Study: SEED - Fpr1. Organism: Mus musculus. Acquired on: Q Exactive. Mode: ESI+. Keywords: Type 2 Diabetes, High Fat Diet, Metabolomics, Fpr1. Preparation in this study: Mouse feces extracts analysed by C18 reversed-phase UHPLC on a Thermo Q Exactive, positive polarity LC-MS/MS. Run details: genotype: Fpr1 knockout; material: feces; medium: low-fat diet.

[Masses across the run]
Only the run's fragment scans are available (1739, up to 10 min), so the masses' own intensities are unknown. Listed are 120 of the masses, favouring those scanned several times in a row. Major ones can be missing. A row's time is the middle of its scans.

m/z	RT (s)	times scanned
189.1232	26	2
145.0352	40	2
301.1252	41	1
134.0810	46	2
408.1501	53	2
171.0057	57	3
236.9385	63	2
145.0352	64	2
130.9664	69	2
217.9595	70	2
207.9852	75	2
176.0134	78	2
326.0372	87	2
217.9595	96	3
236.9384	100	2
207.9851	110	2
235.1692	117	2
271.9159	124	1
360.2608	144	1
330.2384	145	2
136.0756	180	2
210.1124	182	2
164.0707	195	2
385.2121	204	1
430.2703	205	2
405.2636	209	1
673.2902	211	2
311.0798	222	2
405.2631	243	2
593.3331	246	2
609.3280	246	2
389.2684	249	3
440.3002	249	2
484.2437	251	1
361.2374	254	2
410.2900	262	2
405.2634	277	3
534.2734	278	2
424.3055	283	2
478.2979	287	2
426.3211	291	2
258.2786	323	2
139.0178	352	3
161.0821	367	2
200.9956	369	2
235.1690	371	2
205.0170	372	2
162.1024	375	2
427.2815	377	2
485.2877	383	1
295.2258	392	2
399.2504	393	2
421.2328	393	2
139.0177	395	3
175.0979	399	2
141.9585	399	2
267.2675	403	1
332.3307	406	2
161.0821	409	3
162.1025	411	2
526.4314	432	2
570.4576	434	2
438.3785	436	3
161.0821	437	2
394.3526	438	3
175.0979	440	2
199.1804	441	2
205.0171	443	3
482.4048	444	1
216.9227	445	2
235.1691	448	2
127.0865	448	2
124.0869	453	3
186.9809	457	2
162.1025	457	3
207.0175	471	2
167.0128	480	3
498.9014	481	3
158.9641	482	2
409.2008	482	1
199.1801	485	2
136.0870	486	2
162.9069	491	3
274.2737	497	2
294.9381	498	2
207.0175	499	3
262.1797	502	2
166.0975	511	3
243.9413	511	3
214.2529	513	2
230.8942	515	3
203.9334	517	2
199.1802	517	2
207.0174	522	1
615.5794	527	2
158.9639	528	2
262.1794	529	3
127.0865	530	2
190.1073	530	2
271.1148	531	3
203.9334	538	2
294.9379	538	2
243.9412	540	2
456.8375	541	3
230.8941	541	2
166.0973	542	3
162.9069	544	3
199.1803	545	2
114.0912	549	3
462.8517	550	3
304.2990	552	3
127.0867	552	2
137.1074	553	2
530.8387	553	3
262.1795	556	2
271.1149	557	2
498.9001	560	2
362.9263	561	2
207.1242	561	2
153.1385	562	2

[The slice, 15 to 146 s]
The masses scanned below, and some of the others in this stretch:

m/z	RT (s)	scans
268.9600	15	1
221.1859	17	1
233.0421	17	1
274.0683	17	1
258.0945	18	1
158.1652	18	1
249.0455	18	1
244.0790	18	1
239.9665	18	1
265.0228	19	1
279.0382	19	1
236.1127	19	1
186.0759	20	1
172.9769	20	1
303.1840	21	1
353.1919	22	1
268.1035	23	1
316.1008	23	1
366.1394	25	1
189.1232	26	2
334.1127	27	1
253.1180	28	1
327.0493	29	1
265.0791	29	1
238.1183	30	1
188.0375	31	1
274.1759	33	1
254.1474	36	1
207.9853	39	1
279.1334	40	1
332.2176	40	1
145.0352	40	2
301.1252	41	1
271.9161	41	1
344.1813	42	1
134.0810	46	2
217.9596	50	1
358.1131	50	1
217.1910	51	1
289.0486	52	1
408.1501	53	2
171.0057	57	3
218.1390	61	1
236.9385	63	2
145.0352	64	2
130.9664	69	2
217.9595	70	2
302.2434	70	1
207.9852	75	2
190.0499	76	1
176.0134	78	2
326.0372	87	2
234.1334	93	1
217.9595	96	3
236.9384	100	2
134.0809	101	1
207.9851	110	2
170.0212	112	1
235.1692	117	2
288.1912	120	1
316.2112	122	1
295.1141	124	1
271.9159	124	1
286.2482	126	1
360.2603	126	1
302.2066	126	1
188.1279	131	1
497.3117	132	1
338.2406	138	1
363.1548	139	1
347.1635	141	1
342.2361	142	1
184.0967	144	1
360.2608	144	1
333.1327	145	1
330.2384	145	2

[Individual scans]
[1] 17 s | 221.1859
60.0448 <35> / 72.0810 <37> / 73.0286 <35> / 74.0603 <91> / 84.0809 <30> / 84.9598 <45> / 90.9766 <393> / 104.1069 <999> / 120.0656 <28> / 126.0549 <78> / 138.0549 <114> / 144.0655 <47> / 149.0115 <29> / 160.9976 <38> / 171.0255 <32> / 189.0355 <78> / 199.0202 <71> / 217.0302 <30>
Low-mass fragments fit 104.1069 C5H14NO+, 74.0603 C3H8NO+.

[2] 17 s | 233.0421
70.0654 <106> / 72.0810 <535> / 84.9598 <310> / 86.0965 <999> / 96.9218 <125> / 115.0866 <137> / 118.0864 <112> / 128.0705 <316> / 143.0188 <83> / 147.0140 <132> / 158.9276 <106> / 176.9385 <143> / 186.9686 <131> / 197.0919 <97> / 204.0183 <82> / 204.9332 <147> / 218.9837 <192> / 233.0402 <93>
Low-mass fragments fit 128.0705 C6H10NO2+, 72.0810 C4H10N+, 70.0654 C4H8N+.

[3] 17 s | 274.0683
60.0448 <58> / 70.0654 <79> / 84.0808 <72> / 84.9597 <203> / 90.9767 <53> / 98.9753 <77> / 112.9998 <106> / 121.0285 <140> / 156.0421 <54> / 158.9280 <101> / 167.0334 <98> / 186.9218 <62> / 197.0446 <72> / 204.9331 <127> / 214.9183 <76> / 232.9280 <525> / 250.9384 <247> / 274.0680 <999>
Tentative composition C9H17KNO6+. This ion alone may not settle the call.

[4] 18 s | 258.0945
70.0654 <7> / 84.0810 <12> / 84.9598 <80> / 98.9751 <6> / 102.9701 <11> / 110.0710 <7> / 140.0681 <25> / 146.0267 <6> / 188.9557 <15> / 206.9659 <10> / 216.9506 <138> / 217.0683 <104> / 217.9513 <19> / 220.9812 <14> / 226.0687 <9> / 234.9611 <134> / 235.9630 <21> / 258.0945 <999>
Tentative composition C9H17NNaO6+. This ion alone may not settle the call.

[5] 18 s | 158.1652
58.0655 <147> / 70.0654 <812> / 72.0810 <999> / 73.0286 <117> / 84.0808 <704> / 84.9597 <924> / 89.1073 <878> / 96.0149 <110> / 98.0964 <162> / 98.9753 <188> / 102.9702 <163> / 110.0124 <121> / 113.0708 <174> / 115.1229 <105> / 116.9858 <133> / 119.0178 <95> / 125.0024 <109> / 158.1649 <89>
Peaks explained: 89.1073 C4H13N2+, 72.0810 C4H10N+. C8H20N3+; most likely C8H19N3 as [M+H]+. No structure assigned.
Candidates for C8H19N3 [M+H]+, with the chance of each:
0.12 NCC=CCNCCCCN (in silico)
0.04 N'-[3-(aziridin-1-yl)propyl]propane-1,3-diamine, NCCCNCCCN1CC1
0.84 other

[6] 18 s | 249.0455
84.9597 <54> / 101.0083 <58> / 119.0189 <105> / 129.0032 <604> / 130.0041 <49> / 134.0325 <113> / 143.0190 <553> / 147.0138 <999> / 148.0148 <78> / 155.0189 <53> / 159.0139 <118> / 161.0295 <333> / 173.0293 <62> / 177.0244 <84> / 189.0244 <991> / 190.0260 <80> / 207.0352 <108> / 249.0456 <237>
Neutral losses: C2H2O to 207.0352, C2H4O2 to 189.0244.

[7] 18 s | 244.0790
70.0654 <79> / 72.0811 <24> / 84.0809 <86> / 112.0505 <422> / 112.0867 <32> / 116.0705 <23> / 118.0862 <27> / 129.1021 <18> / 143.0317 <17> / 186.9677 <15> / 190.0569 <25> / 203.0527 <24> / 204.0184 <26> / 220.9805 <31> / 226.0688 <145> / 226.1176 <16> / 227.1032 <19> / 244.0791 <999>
Ion formula C8H15NNaO6+; adduct and structure open. This scan alone may not settle the call.

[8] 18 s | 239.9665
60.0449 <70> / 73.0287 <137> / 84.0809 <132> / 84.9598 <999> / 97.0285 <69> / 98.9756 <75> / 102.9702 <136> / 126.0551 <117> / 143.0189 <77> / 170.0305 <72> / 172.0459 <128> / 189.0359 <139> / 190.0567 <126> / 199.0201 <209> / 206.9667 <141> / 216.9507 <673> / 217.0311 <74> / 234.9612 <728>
Likely inorganic or metal-containing ion. This scan alone may not settle the call.

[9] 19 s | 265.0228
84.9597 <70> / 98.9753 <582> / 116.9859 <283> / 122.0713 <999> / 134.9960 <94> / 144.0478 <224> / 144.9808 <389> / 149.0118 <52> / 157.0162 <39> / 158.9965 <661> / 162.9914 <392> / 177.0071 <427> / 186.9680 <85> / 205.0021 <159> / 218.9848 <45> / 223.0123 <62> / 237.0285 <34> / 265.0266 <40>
Candidate ion formulas, none certain: C6H9N4O6S+, score 0.09. Neutral losses: C2H4O2 to 205.0021.

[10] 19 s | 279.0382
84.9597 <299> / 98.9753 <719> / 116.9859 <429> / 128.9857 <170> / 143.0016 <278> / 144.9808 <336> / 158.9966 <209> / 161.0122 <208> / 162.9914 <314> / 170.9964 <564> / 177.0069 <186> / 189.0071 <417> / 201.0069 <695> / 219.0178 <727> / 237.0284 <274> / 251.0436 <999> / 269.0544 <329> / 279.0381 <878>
Reads as calcium adduct ion (CaC8H15O8+).

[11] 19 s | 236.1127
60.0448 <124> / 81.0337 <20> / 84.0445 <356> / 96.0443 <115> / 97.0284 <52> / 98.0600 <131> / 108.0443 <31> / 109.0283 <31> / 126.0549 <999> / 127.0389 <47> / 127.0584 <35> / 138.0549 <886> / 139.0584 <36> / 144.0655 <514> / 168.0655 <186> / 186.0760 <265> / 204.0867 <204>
[M+H]+ of C9H17NO6; probably Methyl 2-acetamido-2-deoxy-glucopyranoside, COC1OC(CO)C(O)C(O)C1NC(C)=O or a near isomer.
Candidates for C9H17NO6 [M+H]+, with the chance of each:
0.30 Methyl 2-acetamido-2-deoxy-glucopyranoside, COC1OC(CO)C(O)C(O)C1NC(C)=O
0.04 COC1OC(CO)C(O)C(NC(C)=O)C1O
0.03 COC1OC(C(O)CO)C(O)C1NC(C)=O
0.63 other

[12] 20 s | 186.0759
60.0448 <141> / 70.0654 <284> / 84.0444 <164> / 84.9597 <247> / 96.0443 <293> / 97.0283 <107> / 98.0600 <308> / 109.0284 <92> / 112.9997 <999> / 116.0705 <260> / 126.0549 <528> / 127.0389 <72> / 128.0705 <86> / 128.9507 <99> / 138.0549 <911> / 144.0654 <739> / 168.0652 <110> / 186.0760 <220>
Fragments: 144.0654 C6H10NO3+, 138.0549 C7H8NO2+, 126.0549 C6H8NO2+, 98.0600 C5H8NO+, 96.0443 C5H6NO+, 70.0654 C4H8N+. Ion formula C8H12NO4+; adduct and structure open. Possibly formed in the source.

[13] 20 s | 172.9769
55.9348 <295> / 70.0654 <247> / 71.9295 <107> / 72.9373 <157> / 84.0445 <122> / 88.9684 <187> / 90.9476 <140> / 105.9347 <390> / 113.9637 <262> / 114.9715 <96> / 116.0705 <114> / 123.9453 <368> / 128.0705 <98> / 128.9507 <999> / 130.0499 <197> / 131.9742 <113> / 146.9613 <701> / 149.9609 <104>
Likely inorganic or metal-containing ion.

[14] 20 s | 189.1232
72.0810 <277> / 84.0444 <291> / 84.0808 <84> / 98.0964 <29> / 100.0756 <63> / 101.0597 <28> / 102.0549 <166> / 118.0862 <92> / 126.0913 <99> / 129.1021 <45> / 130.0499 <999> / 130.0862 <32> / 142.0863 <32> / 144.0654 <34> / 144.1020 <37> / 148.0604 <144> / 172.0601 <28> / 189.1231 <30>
Assigned ions: 130.0499 C5H8NO3+, 102.0549 C4H8NO2+, 84.0444 C4H6NO+, 72.0810 C4H10N+. C8H17N2O3+; most likely C8H16N2O3 as [M+H]+. No structure assigned.

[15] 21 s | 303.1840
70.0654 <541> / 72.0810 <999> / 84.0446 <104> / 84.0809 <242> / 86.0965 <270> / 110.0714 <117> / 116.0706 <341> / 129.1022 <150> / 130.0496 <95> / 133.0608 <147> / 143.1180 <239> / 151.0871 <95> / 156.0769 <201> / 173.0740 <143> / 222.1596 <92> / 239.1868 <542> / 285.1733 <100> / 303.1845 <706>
Neutral losses: H2O to 285.1733. Low-mass fragments fit 116.0706 C5H10NO2+, 86.0965 C5H12N+, 84.0809 C5H10N+, 72.0810 C4H10N+, 70.0654 C4H8N+.

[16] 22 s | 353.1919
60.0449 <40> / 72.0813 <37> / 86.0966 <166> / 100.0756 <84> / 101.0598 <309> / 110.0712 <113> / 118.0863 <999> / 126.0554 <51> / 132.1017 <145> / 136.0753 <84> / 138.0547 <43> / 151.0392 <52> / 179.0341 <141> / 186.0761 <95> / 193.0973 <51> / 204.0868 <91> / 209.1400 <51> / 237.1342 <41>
Candidate ion formulas, none certain: C14H29N2O8+, score 0.36. Low-mass fragments fit 132.1017 C6H14NO2+, 118.0863 C5H12NO2+, 110.0712 C5H8N3+, 101.0598 C5H9O2+, 86.0966 C5H12N+.

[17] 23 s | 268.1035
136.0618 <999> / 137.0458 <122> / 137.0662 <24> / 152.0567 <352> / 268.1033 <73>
Tentatively Adenosine, Nc1ncnc2c1ncn2C1OC(CO)C(O)C1O (C10H13N5O4, [M+H]+). Class: Purine nucleosides.
Candidates for C10H13N5O4 [M+H]+, with the chance of each:
0.68 Adenosine, Nc1ncnc2c1ncn2C1OC(CO)C(O)C1O
0.32 other

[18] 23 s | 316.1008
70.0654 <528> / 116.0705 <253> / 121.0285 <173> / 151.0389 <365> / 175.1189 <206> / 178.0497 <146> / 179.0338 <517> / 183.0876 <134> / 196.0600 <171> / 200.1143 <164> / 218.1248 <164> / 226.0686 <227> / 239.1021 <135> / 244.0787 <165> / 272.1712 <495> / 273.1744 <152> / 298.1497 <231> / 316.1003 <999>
Peaks explained: 179.0338 C9H7O4+, 151.0389 C8H7O3+, 70.0654 C4H8N+. Tentatively N-Acetylmuramic Acid, CC(=O)NC1C(O)OC(CO)C(O)C1OC(C)C(=O)O (C11H19NO8, [M+Na]+).
Candidates for C11H19NO8 [M+Na]+, with the chance of each:
0.80 N-Acetylmuramic Acid, CC(=O)NC1C(O)OC(CO)C(O)C1OC(C)C(=O)O
0.20 other

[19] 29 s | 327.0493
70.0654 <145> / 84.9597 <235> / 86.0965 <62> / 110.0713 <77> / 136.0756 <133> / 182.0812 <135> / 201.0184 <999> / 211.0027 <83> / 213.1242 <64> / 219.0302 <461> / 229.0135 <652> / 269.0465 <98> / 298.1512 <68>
Low-mass fragments fit 136.0756 C8H10NO+, 110.0713 C5H8N3+, 86.0965 C5H12N+, 70.0654 C4H8N+.

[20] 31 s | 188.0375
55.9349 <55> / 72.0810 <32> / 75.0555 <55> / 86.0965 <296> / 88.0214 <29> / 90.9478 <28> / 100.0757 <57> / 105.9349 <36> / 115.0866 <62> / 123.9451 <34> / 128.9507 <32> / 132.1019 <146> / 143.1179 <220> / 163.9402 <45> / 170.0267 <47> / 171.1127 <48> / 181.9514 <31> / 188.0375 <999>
Neutral losses: H2O to 170.0267. Low-mass fragments fit 100.0757 C5H10NO+.

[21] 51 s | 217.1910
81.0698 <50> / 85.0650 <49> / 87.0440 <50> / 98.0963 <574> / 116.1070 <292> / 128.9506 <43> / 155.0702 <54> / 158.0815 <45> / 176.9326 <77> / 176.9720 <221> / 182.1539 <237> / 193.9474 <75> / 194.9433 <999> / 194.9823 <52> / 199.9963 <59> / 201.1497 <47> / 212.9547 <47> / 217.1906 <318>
Neutral losses: H2O + NH3 to 182.1539. Low-mass fragments fit 116.1070 C6H14NO+, 98.0963 C6H12N+, 87.0440 C4H7O2+.

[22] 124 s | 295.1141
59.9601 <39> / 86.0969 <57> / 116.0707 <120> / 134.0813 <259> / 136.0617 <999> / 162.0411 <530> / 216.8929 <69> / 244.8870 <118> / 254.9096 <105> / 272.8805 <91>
C11H15N6O4+; most likely C11H14N6O4 as [M+H]+. No structure assigned.
Candidates for C11H14N6O4 [M+H]+, with the chance of each:
0.21 COC(=O)C(NC(=O)Nc1ncnc2nc[nH]c12)C(C)O (in silico)
0.79 other

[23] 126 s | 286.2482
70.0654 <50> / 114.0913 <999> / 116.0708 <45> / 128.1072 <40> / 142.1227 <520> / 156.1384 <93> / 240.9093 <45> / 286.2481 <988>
Peaks explained: 156.1384 C9H18NO+, 142.1227 C8H16NO+, 128.1072 C7H14NO+, 116.0708 C5H10NO2+, 114.0913 C6H12NO+, 70.0654 C4H8N+. Ion formula C15H32N3O2+; adduct and structure open.

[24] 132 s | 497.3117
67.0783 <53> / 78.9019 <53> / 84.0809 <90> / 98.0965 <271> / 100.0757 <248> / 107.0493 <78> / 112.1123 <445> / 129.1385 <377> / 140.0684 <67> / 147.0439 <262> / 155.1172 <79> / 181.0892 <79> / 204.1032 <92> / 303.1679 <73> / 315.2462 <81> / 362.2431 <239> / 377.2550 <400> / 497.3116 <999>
Fragments: 377.2550 C20H33N4O3+, 129.1385 C7H17N2+, 112.1123 C7H14N+. C28H41N4O4+; most likely C28H40N4O4 as [M+H]+. No structure assigned.
Candidates for C28H40N4O4 [M+H]+, with the chance of each:
0.20 O=C1CC(c2ccc(O)cc2)NCCCNCCCCN(C(=O)CCc2ccc(O)cc2)CCCN1 (in silico)
0.80 other

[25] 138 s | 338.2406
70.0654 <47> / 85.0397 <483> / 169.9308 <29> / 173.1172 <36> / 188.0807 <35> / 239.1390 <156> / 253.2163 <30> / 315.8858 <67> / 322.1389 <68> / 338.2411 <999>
C16H33N3NaO3+; most likely C16H33N3O3 as [M+Na]+. No structure assigned. This ion alone may not settle the call.

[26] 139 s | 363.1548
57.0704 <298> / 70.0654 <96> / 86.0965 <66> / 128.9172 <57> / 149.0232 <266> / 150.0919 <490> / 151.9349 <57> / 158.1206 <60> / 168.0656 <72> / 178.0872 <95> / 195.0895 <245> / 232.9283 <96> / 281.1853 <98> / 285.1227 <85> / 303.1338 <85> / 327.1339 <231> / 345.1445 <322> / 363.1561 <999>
Candidate ion formulas, none certain: C18H23N2O6+, score 0.89. The first would be C18H22N2O6 as [M+H]+. Neutral losses: H2O to 345.1445, 2 H2O to 327.1339, C2H4O2 to 303.1338. Low-mass fragments fit 168.0656 C8H10NO3+, 150.0919 C9H12NO+, 86.0965 C5H12N+, 70.0654 C4H8N+, 57.0704 C4H9+.

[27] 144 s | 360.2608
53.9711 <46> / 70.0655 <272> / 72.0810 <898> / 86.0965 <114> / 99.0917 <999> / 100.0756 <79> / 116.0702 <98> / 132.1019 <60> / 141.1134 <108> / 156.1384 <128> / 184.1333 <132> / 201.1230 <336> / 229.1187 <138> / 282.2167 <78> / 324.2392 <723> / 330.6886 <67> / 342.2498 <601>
Candidate ion formulas, none certain: C16H34N5O4+, score 0.78. The first would be C16H33N5O4 as [M+H]+. Assuming C16H34N5O4+: peaks explained: 324.2392 C16H30N5O2+, 99.0917 C5H11N2+, 72.0810 C4H10N+. Neutral losses: H2O to 342.2498, 2 H2O to 324.2392.

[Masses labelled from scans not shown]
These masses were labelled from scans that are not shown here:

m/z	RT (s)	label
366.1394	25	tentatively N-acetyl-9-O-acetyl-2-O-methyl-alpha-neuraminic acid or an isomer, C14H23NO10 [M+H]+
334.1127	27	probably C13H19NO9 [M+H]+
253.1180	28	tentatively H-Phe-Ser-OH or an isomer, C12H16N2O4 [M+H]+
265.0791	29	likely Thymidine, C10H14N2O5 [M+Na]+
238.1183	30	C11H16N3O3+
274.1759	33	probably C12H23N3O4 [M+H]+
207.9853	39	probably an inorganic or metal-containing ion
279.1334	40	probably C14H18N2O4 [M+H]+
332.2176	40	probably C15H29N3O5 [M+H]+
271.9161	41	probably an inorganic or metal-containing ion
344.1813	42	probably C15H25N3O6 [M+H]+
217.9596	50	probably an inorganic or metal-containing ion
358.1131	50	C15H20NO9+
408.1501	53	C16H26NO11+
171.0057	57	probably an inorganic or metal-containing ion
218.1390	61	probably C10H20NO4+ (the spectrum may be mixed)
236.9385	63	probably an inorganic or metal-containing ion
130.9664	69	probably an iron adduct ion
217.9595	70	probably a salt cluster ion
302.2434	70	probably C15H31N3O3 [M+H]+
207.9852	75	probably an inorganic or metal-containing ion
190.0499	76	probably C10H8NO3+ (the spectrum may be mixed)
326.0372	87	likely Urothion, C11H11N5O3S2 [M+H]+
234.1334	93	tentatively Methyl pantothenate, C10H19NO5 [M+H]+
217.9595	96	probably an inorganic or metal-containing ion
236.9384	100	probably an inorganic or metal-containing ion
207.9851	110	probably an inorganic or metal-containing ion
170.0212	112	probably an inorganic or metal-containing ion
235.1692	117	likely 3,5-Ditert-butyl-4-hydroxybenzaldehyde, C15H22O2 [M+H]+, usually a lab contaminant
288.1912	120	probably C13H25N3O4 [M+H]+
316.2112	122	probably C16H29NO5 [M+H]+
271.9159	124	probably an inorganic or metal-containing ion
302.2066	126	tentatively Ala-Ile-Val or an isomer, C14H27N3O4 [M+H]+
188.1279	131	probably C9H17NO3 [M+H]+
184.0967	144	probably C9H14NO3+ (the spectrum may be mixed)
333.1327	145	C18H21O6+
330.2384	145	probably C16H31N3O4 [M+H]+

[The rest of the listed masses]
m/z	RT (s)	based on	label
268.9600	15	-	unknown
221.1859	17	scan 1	unknown
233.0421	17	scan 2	unknown
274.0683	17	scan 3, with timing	probably [M+K]+ of the molecule that gives 236.1127 (likely Methyl 2-acetamido-2-deoxy-glucopyranoside or an isomer)
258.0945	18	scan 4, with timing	probably [M+Na]+ of the molecule that gives 236.1127 (likely Methyl 2-acetamido-2-deoxy-glucopyranoside or an isomer)
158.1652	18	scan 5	probably C8H19N3 [M+H]+
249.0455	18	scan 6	unknown
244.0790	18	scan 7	probably C8H15NNaO6+
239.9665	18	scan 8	probably an inorganic or metal-containing ion
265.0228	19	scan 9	unknown
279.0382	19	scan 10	probably a calcium adduct ion
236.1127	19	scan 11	likely Methyl 2-acetamido-2-deoxy-glucopyranoside or an isomer, C9H17NO6 [M+H]+
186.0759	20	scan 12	C8H12NO4+
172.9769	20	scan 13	probably an inorganic or metal-containing ion
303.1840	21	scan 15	unknown
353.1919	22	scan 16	unknown
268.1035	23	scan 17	tentatively Adenosine, C10H13N5O4 [M+H]+
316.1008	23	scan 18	tentatively N-Acetylmuramic Acid, C11H19NO8 [M+Na]+
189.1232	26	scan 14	probably C8H16N2O3 [M+H]+
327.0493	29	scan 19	unknown
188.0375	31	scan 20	unknown
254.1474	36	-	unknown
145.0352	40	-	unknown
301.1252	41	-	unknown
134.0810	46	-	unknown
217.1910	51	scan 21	unknown
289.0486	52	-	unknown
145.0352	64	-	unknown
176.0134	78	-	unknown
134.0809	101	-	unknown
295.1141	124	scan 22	probably C11H14N6O4 [M+H]+
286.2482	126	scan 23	C15H32N3O2+
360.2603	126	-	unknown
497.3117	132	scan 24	probably C28H40N4O4 [M+H]+
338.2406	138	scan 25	probably C16H33N3O3 [M+Na]+
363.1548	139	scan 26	unknown
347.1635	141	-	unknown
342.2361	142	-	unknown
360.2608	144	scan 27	unknown

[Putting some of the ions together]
- At 19 s, 3 masses probably come from one molecule, likely Methyl 2-acetamido-2-deoxy-glucopyranoside or an isomer (C9H17NO6): 236.1127 [M+H]+, 258.0945 [M+Na]+ and 274.0683 [M+K]+.